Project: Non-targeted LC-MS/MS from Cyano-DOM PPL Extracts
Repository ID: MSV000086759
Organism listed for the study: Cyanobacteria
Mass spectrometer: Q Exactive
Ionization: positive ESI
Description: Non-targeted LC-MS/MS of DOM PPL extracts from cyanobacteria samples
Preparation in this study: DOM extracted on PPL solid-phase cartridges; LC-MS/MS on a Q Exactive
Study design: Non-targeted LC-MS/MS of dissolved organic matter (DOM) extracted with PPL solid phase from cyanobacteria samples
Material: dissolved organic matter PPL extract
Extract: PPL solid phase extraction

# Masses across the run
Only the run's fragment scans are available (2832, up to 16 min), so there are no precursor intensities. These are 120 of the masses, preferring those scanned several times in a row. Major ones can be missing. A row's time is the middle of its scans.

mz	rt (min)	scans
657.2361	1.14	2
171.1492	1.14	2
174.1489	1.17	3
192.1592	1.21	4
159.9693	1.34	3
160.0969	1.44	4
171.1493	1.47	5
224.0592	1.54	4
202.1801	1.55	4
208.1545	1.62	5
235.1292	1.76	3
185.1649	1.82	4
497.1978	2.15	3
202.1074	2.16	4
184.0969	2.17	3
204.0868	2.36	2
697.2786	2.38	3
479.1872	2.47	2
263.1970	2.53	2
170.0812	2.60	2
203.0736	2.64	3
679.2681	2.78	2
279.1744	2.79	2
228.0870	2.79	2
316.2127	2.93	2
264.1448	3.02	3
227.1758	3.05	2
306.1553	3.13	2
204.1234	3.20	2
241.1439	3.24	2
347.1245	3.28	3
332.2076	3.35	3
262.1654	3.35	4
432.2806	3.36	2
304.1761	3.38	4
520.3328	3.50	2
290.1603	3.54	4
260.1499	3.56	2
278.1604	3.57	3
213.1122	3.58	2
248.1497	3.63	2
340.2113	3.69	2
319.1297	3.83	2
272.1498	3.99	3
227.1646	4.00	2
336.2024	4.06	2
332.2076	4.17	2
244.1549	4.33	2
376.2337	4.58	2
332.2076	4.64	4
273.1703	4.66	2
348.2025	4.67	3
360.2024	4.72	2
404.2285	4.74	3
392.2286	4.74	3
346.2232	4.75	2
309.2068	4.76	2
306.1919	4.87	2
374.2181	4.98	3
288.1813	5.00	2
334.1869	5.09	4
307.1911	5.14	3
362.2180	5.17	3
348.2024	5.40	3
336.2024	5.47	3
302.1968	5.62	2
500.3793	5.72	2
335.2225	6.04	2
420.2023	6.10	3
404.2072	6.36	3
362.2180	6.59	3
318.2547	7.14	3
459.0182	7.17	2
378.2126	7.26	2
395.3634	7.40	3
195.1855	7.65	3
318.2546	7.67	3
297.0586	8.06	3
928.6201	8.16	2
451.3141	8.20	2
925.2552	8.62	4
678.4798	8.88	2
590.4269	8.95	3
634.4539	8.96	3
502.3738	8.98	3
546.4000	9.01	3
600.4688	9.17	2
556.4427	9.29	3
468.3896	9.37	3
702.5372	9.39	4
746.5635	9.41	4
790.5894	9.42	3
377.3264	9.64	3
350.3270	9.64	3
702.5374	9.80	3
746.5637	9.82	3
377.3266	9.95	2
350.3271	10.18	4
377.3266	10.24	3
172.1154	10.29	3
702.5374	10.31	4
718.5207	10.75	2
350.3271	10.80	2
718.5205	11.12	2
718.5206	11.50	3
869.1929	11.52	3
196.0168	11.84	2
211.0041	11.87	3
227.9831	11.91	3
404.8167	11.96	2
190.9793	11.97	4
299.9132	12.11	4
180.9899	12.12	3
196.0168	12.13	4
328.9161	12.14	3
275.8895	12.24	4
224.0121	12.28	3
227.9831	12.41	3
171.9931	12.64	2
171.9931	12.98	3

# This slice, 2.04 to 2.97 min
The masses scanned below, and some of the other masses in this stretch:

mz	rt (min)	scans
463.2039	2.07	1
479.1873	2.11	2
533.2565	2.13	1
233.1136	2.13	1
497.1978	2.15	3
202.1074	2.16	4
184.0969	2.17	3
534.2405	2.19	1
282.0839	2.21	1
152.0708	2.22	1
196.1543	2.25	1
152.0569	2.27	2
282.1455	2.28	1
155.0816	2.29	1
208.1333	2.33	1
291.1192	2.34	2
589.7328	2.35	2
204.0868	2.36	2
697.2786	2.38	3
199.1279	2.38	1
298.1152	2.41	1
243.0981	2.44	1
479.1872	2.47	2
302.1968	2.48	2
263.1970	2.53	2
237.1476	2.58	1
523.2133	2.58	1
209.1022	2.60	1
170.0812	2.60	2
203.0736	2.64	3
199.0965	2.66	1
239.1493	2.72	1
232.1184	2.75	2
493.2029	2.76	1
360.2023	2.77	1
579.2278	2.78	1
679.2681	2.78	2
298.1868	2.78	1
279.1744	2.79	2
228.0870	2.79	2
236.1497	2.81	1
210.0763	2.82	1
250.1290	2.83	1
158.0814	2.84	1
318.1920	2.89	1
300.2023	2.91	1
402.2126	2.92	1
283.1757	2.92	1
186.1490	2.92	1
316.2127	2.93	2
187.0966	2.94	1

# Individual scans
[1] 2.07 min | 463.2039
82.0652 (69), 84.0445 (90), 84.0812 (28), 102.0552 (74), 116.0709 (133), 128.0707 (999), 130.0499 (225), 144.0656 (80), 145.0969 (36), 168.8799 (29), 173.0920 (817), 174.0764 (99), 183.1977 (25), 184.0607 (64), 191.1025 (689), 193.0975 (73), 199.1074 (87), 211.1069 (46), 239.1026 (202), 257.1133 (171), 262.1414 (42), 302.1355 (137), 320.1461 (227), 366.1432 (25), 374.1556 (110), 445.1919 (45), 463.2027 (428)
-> Likely formula C18H30N4O10 ([M+H]+, ion C18H31N4O10+). (p = 0.96).
Candidates for C18H30N4O10 [M+H]+, with the chance of each:
  CC(O)C(=O)NC(C)C(=O)NC(CCC(=O)NC(CCCC(N)C(=O)O)C(=O)O)C(=O)O (in silico): 22%
  not listed: 78%
Fragment ions:
  82.0652 C5H8N+
  84.0445 C4H6NO+
  102.0552 C4H8NO2+
  116.0709 C5H10NO2+
  128.0707 C6H10NO2+
  130.0499 C5H8NO3+
  144.0656 C6H10NO3+
  173.0920 C7H13N2O3+
  174.0764 C7H12NO4+
  184.0607 C8H10NO4+
  191.1025 C7H15N2O4+
  193.0975 C10H13N2O2+
  199.1074 C9H15N2O3+
  211.1069 C10H15N2O3+
  239.1026 C11H15N2O4+
  257.1133 C11H17N2O5+
  302.1355 C12H20N3O6+
  320.1461 C12H22N3O7+
  374.1556 C15H24N3O8+ (C3H7NO2 lost)
  445.1919 C18H29N4O9+ (H2O lost)
  463.2027 precursor

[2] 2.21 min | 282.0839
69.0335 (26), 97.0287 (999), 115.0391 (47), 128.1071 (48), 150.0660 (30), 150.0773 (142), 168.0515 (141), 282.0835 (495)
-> Likely formula C10H11N5O5 ([M+H]+, ion C10H12N5O5+). (p = 0.89).
Candidates, with the chance of each:
  Nc1nc2c(nc3n2C2OC(CO3)C(O)C2O)c(=O)[nH]1 as [M+H]+: 17%
  8-hydroxyguanosine, Nc1nc2c([nH]c(=O)n2C2OC(CO)C(O)C2O)c(=O)[nH]1 as [M+H-H2O]+: 14%
  not listed: 69%
Fragment ions:
  97.0287 C5H5O2+
  115.0391 C5H7O3+
  150.0773 C6H8N5+
  168.0515 C5H6N5O2+
  282.0835 precursor

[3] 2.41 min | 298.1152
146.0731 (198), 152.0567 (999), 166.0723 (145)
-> Ion formula C11H16N5O5+; adduct and structure open. (p = 1.00).
Fragment ions:
  152.0567 C5H6N5O+
  166.0723 C6H8N5O+

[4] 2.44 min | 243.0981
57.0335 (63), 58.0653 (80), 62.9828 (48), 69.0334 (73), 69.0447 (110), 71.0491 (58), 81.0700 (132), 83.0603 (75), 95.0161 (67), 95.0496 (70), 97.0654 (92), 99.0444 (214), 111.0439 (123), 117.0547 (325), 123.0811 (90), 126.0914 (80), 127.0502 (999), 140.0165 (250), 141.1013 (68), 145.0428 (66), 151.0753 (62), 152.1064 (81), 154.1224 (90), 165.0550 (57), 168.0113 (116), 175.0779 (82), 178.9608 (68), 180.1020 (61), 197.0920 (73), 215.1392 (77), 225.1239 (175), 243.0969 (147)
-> Likely formula C10H14N2O5 ([M+H]+, ion C10H15N2O5+). (p = 0.96).
Candidates for C10H14N2O5 [M+H]+, with the chance of each:
  Thymidine, Cc1cn(C2CC(O)C(CO)O2)c(=O)[nH]c1=O: 15%
  CC=C1C(=O)NC(=O)N1C1CC(O)C(CO)O1: 3%
  not listed: 82%
Fragment ions:
  57.0335 C3H5O+
  58.0653 C3H8N+
  69.0334 C4H5O+
  69.0447 C3H5N2+
  71.0491 C4H7O+
  81.0700 C6H9+
  83.0603 C4H7N2+
  95.0496 C6H7O+
  97.0654 C6H9O+
  99.0444 C5H7O2+
  111.0439 C6H7O2+
  117.0547 C5H9O3+
  123.0811 C8H11O+
  126.0914 C7H12NO+
  127.0502 C5H7N2O2+
  151.0753 C9H11O2+ (CH4N2O3 lost)
  152.1064 C9H14NO+ (CHNO4 lost)
  165.0550 C9H9O3+ (CH6N2O2 lost)
  197.0920 C9H13N2O3+ (CH2O2 lost)
  243.0969 precursor

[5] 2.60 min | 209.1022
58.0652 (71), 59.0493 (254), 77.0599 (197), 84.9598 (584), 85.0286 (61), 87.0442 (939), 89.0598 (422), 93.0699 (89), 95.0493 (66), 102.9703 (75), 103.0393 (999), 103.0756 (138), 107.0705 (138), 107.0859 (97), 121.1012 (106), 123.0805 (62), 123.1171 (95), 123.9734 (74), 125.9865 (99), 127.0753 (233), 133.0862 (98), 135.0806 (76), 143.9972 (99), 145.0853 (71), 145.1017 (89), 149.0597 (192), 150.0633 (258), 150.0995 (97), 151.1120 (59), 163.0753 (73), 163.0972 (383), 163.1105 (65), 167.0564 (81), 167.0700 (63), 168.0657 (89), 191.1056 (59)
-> Ion formula C8H17O6+; adduct and structure open. (p = 0.99).
Fragment ions:
  59.0493 C3H7O+
  77.0599 C3H9O2+
  85.0286 C4H5O2+
  87.0442 C4H7O2+
  89.0598 C4H9O2+
  93.0699 C7H9+
  95.0493 C6H7O+
  103.0393 C4H7O3+
  103.0756 C5H11O2+
  107.0705 C4H11O3+
  127.0753 C7H11O2+
  133.0862 C6H13O3+ (C2H4O3 lost)
  145.0853 C7H13O3+ (CH2O2 + H2O lost)
  163.0972 C7H15O4+ (CH2O2 lost)

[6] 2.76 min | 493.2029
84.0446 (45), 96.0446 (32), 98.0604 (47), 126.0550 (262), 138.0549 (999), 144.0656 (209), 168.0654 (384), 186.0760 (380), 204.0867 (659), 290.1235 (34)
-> Likely formula C20H32N2O12 ([M+H]+, ion C20H33N2O12+). (p = 0.93).
Fragment ions:
  84.0446 C4H6NO+
  98.0604 C5H8NO+
  126.0550 C6H8NO2+
  138.0549 C7H8NO2+
  144.0656 C6H10NO3+
  168.0654 C8H10NO3+
  186.0760 C8H12NO4+
  204.0867 C8H14NO5+

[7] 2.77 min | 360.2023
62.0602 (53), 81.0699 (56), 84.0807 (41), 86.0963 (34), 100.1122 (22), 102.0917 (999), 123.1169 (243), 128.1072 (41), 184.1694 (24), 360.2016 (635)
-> Ion formula C17H30NO7+; adduct and structure open. (p = 0.97).
Fragment ions:
  62.0602 C2H8NO+
  81.0699 C6H9+
  84.0807 C5H10N+
  102.0917 C5H12NO+
  123.1169 C9H15+
  128.1072 C7H14NO+
  360.2016 precursor

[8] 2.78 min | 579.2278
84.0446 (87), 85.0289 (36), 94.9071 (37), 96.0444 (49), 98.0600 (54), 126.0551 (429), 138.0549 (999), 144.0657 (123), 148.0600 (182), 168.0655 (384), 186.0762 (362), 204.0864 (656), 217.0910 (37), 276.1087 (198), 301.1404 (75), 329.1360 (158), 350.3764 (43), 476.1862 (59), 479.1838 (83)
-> Best formula C32H32F2N2O6 as [M+H]+; not identified further.
Fragment ions:
  84.0446 C4H6NO+
  96.0444 C5H6NO+
  98.0600 C5H8NO+
  126.0551 C6H8NO2+
  138.0549 C7H8NO2+
  144.0657 C6H10NO3+
  148.0600 C5H10NO4+
  168.0655 C8H10NO3+
  186.0762 C8H12NO4+
  204.0864 C8H14NO5+
  276.1087 C15H14F2N2O+•
  329.1360 C20H19F2O2+
  479.1838 C31H27O5+

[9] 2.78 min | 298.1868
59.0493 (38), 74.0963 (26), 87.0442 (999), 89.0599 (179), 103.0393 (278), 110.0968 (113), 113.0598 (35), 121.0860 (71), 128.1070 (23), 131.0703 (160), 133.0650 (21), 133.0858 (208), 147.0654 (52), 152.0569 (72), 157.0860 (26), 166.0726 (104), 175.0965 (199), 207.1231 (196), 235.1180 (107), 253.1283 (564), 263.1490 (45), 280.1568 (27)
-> Likely formula C12H24O7 ([M+NH4]+, ion C12H28NO7+). (p = 0.93).
Candidates for C12H24O7 [M+NH4]+, with the chance of each:
  CCOC(=O)COCCOCCOCCOCCO: 48%
  not listed: 52%
Fragment ions:
  87.0442 C4H7O2+
  89.0599 C4H9O2+
  103.0393 C4H7O3+
  121.0860 C5H13O3+
  131.0703 C6H11O3+
  133.0858 C6H13O3+
  147.0654 C6H11O4+
  207.1231 C9H19O5+ (C3H9NO2 lost)
  235.1180 C10H19O6+
  253.1283 C10H21O7+ (C2H7N lost)
  263.1490 C12H23O6+ (H2O + NH3 lost)

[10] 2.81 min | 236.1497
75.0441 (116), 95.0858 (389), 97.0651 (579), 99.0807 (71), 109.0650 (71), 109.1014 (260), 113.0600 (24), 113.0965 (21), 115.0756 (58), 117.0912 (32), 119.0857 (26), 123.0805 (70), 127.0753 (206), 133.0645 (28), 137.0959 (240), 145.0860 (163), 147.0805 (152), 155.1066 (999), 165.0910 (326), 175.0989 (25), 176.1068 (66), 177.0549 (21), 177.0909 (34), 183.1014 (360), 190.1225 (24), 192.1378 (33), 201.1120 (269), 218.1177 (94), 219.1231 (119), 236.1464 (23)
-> Likely formula C10H18O5 ([M+NH4]+, ion C10H22NO5+). (p = 0.98).
Fragment ions:
  75.0441 C3H7O2+
  95.0858 C7H11+
  97.0651 C6H9O+
  99.0807 C6H11O+
  109.0650 C7H9O+
  109.1014 C8H13+
  115.0756 C6H11O2+
  123.0805 C8H11O+
  127.0753 C7H11O2+
  137.0959 C9H13O+
  145.0860 C7H13O3+ (C3H9NO2 lost)
  147.0805 C10H11O+
  155.1066 C9H15O2+
  165.0910 C10H13O2+
  183.1014 C10H15O3+ (2 H2O + NH3 lost)
  201.1120 C10H17O4+ (H2O + NH3 lost)
  219.1231 C10H19O5+ (NH3 lost)

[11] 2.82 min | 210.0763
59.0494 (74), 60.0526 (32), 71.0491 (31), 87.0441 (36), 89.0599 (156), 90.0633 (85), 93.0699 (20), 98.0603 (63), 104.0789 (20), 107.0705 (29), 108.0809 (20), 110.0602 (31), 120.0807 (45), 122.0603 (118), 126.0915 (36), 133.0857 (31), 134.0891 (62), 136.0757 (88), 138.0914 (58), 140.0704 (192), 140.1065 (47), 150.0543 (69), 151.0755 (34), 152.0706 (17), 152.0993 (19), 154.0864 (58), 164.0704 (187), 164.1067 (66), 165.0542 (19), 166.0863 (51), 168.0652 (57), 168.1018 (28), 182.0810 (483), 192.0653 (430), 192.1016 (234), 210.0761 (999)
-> Ion formula C10H12NO4+; adduct and structure open. (p = 0.99).
Fragment ions:
  59.0494 C3H7O+
  71.0491 C4H7O+
  87.0441 C4H7O2+
  89.0599 C4H9O2+
  93.0699 C7H9+
  98.0603 C5H8NO+
  108.0809 C7H10N+
  110.0602 C6H8NO+
  120.0807 C8H10N+ (C2H2O4 lost)
  122.0603 C7H8NO+ (C3H4O3 lost)
  126.0915 C7H12NO+ (C3O3 lost)
  136.0757 C8H10NO+ (C2H2O3 lost)
  138.0914 C8H12NO+ (C2O3 lost)
  140.0704 C7H10NO2+ (C3H2O2 lost)
  150.0543 C8H8NO2+ (C2H4O2 lost)
  151.0755 C9H11O2+ (CHNO2 lost)
  154.0864 C8H12NO2+ (C2O2 lost)
  164.0704 C9H10NO2+ (CH2O2 lost)
  166.0863 C9H12NO2+ (CO2 lost)
  168.0652 C8H10NO3+ (C2H2O lost)
  182.0810 C9H12NO3+ (CO lost)
  192.0653 C10H10NO3+ (H2O lost)
  210.0761 precursor

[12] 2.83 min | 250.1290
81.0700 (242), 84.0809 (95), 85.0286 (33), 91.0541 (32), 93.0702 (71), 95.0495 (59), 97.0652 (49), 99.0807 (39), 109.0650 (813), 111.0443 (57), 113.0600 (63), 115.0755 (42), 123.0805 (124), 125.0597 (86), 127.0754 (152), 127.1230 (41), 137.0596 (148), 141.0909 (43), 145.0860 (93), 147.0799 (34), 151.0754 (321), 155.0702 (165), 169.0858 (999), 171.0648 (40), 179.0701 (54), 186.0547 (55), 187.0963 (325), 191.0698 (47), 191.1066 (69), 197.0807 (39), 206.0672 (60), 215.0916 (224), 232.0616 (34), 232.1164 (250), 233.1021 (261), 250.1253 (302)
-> Likely formula C10H16O6 ([M+NH4]+, ion C10H20NO6+). (p = 0.95).
Fragment ions:
  81.0700 C6H9+
  93.0702 C7H9+
  95.0495 C6H7O+
  97.0652 C6H9O+
  109.0650 C7H9O+
  111.0443 C6H7O2+
  113.0600 C6H9O2+
  115.0755 C6H11O2+
  123.0805 C8H11O+
  125.0597 C7H9O2+
  127.0754 C7H11O2+
  137.0596 C8H9O2+
  141.0909 C8H13O2+
  145.0860 C7H13O3+
  151.0754 C9H11O2+
  155.0702 C8H11O3+
  169.0858 C9H13O3+
  179.0701 C10H11O3+
  187.0963 C9H15O4+ (CH5NO2 lost)
  206.0672 C7H12NO6+ (C3H8 lost)
  215.0916 C10H15O5+ (H2O + NH3 lost)
  233.1021 C10H17O6+ (NH3 lost)

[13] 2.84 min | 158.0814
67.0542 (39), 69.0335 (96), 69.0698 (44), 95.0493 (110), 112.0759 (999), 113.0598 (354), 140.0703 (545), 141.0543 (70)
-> Ion formula C7H12NO3+; adduct and structure open. (p = 1.00).
Fragment ions:
  69.0335 C4H5O+ (C3H7NO2 lost)
  69.0698 C5H9+ (C2H3NO3 lost)
  95.0493 C6H7O+ (CH5NO2 lost)
  112.0759 C6H10NO+ (CH2O2 lost)
  113.0598 C6H9O2+ (CH3NO lost)
  140.0703 C7H10NO2+ (H2O lost)
  141.0543 C7H9O3+ (NH3 lost)

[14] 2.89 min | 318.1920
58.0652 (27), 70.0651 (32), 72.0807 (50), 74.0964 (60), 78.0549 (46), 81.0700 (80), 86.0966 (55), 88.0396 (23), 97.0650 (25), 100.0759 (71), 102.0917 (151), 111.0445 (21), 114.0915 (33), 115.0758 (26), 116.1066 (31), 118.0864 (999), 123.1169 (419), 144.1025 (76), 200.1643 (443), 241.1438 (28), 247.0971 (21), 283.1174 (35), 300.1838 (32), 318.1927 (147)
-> Ion formula C15H28NO6+; adduct and structure open. (p = 0.98).
Fragment ions:
  72.0807 C4H10N+
  74.0964 C4H12N+
  78.0549 C2H8NO2+
  81.0700 C6H9+
  86.0966 C5H12N+
  100.0759 C5H10NO+
  102.0917 C5H12NO+
  118.0864 C5H12NO2+
  123.1169 C9H15+
  144.1025 C7H14NO2+
  200.1643 C11H22NO2+
  318.1927 precursor

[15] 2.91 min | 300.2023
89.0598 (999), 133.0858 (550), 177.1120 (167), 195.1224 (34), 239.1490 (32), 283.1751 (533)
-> Hexaethylene glycol, OCCOCCOCCOCCOCCOCCO; C12H26O7, [M+NH4]+. No standard was run. (p = 0.95).
Candidates for C12H26O7 [M+NH4]+, with the chance of each:
  Hexaethylene glycol, OCCOCCOCCOCCOCCOCCO: 95%
  not listed: 5%
Fragment ions:
  89.0598 C4H9O2+ (piece *CCOCCO)
  133.0858 C6H13O3+ (piece *CCOCCOCCO)
  283.1751 C12H27O7+ (NH3 lost)

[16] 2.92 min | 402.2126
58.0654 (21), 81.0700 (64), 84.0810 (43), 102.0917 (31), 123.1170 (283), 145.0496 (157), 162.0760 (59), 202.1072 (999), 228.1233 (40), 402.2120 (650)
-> Likely formula C19H31NO8 ([M+H]+, ion C19H32NO8+). (p = 0.98).
Candidates for C19H31NO8 [M+H]+, with the chance of each:
  CC1(C)CC(OC(=O)CCC(=O)O)CC(C)(C)N1CCOC(=O)CCC(=O)O (in silico): 22%
  not listed: 78%
Fragment ions:
  81.0700 C6H9+
  84.0810 C5H10N+
  123.1170 C9H15+
  145.0496 C6H9O4+
  162.0760 C6H12NO4+
  202.1072 C9H16NO4+
  228.1233 C11H18NO4+
  402.2120 precursor

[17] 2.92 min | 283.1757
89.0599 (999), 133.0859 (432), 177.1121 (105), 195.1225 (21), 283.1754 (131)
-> Appears at about the same time as scan 15, and together they fit one molecule, C12H26O7, as [M+NH4]+ there and [M+H]+ here. [M+H]+, C12H26O7, O(CCOCCO)CCOCCOCCOCCO, Hexaethylene glycol [level 2].
Fragment ions:
  89.0599 C4H9O2+ (piece *CCOCCO)
  133.0859 C6H13O3+ (piece *CCOCCOCCO)
  177.1121 C8H17O4+ (piece *CCOCCOCCOCCO)
  195.1225 C8H19O5+ (piece *OCCOCCOCCOCCO)
  283.1754 precursor

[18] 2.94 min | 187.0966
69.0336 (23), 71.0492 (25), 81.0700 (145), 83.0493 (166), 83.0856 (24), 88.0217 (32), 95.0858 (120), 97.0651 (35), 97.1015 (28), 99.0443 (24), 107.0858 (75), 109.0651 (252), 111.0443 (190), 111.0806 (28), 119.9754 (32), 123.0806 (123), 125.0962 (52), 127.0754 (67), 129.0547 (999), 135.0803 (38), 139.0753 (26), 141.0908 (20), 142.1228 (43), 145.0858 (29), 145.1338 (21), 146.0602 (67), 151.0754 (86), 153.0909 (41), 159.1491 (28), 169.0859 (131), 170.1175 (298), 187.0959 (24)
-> Ion formula C9H15O4+; adduct and structure open. (p = 1.00).
Fragment ions:
  81.0700 C6H9+
  83.0493 C5H7O+
  95.0858 C7H11+ (C2H4O4 lost)
  107.0858 C8H11+ (CH4O4 lost)
  109.0651 C7H9O+ (C2H6O3 lost)
  111.0443 C6H7O2+ (C3H8O2 lost)
  123.0806 C8H11O+ (CH2O2 + H2O lost)
  125.0962 C8H13O+ (CH2O3 lost)
  127.0754 C7H11O2+ (C2H4O2 lost)
  129.0547 C6H9O3+ (C3H6O lost)
  151.0754 C9H11O2+ (2 H2O lost)
  169.0859 C9H13O3+ (H2O lost)
  187.0959 precursor

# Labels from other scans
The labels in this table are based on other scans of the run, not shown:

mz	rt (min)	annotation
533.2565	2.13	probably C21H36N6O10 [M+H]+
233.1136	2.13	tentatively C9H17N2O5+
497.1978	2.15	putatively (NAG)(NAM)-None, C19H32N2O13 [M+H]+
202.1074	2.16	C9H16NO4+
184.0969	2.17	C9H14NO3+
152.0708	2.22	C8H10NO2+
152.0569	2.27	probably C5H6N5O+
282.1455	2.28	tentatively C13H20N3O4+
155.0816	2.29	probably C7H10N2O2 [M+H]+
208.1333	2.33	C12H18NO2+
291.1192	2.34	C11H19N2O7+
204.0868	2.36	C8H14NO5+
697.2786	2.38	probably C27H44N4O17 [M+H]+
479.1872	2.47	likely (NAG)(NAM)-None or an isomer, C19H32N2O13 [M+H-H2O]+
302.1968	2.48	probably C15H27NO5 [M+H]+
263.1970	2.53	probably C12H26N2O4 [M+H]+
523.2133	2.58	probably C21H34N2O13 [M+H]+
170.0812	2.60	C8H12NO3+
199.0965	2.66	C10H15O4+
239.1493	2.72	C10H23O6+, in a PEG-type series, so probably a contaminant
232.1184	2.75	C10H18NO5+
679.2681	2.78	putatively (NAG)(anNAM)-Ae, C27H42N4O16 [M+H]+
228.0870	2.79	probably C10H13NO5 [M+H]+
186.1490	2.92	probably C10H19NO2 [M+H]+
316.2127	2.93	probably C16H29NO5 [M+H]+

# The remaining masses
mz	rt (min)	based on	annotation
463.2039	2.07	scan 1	probably C18H30N4O10 [M+H]+
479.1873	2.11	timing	probably [M+H-H2O]+ of the molecule that gives 497.1978 (putatively (NAG)(NAM)-None)
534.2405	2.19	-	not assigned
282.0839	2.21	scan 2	probably C10H11N5O5 [M+H]+
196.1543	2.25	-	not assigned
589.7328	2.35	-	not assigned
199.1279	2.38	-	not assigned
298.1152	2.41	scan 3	C11H16N5O5+
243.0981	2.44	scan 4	probably C10H14N2O5 [M+H]+
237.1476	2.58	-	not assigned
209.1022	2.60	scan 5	C8H17O6+
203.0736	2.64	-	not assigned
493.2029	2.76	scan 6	probably C20H32N2O12 [M+H]+
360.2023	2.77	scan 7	C17H30NO7+
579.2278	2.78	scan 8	probably C32H32F2N2O6 [M+H]+
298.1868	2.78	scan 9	probably C12H24O7 [M+NH4]+
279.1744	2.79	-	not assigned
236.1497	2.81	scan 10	probably C10H18O5 [M+NH4]+
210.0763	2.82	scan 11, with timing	probably [M+H-H2O]+ of the molecule that gives 228.0870 (C10H13NO5)
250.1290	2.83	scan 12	probably C10H16O6 [M+NH4]+
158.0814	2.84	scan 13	C7H12NO3+
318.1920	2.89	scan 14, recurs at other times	C15H28NO6+ (perhaps background, or a peak's tail)
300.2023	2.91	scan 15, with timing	probably [M+NH4]+ of the molecule that gives 283.1757 (putatively Hexaethylene glycol), usually a lab contaminant
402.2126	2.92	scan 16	probably C19H31NO8 [M+H]+
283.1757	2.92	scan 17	putatively Hexaethylene glycol, C12H26O7 [M+H]+, usually a lab contaminant
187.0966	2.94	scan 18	C9H15O4+

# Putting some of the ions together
- At 2.15 min, 2 masses probably come from one molecule, putatively (NAG)(NAM)-None (C19H32N2O13): 497.1978 [M+H]+ and 479.1873 [M+H-H2O]+.
- At 2.79 min, 2 masses probably come from one molecule, C10H13NO5: 228.0870 [M+H]+ and 210.0763 [M+H-H2O]+.
- At 2.92 min, 2 masses probably come from one molecule, putatively Hexaethylene glycol (C12H26O7), usually a lab contaminant: 283.1757 [M+H]+ and 300.2023 [M+NH4]+.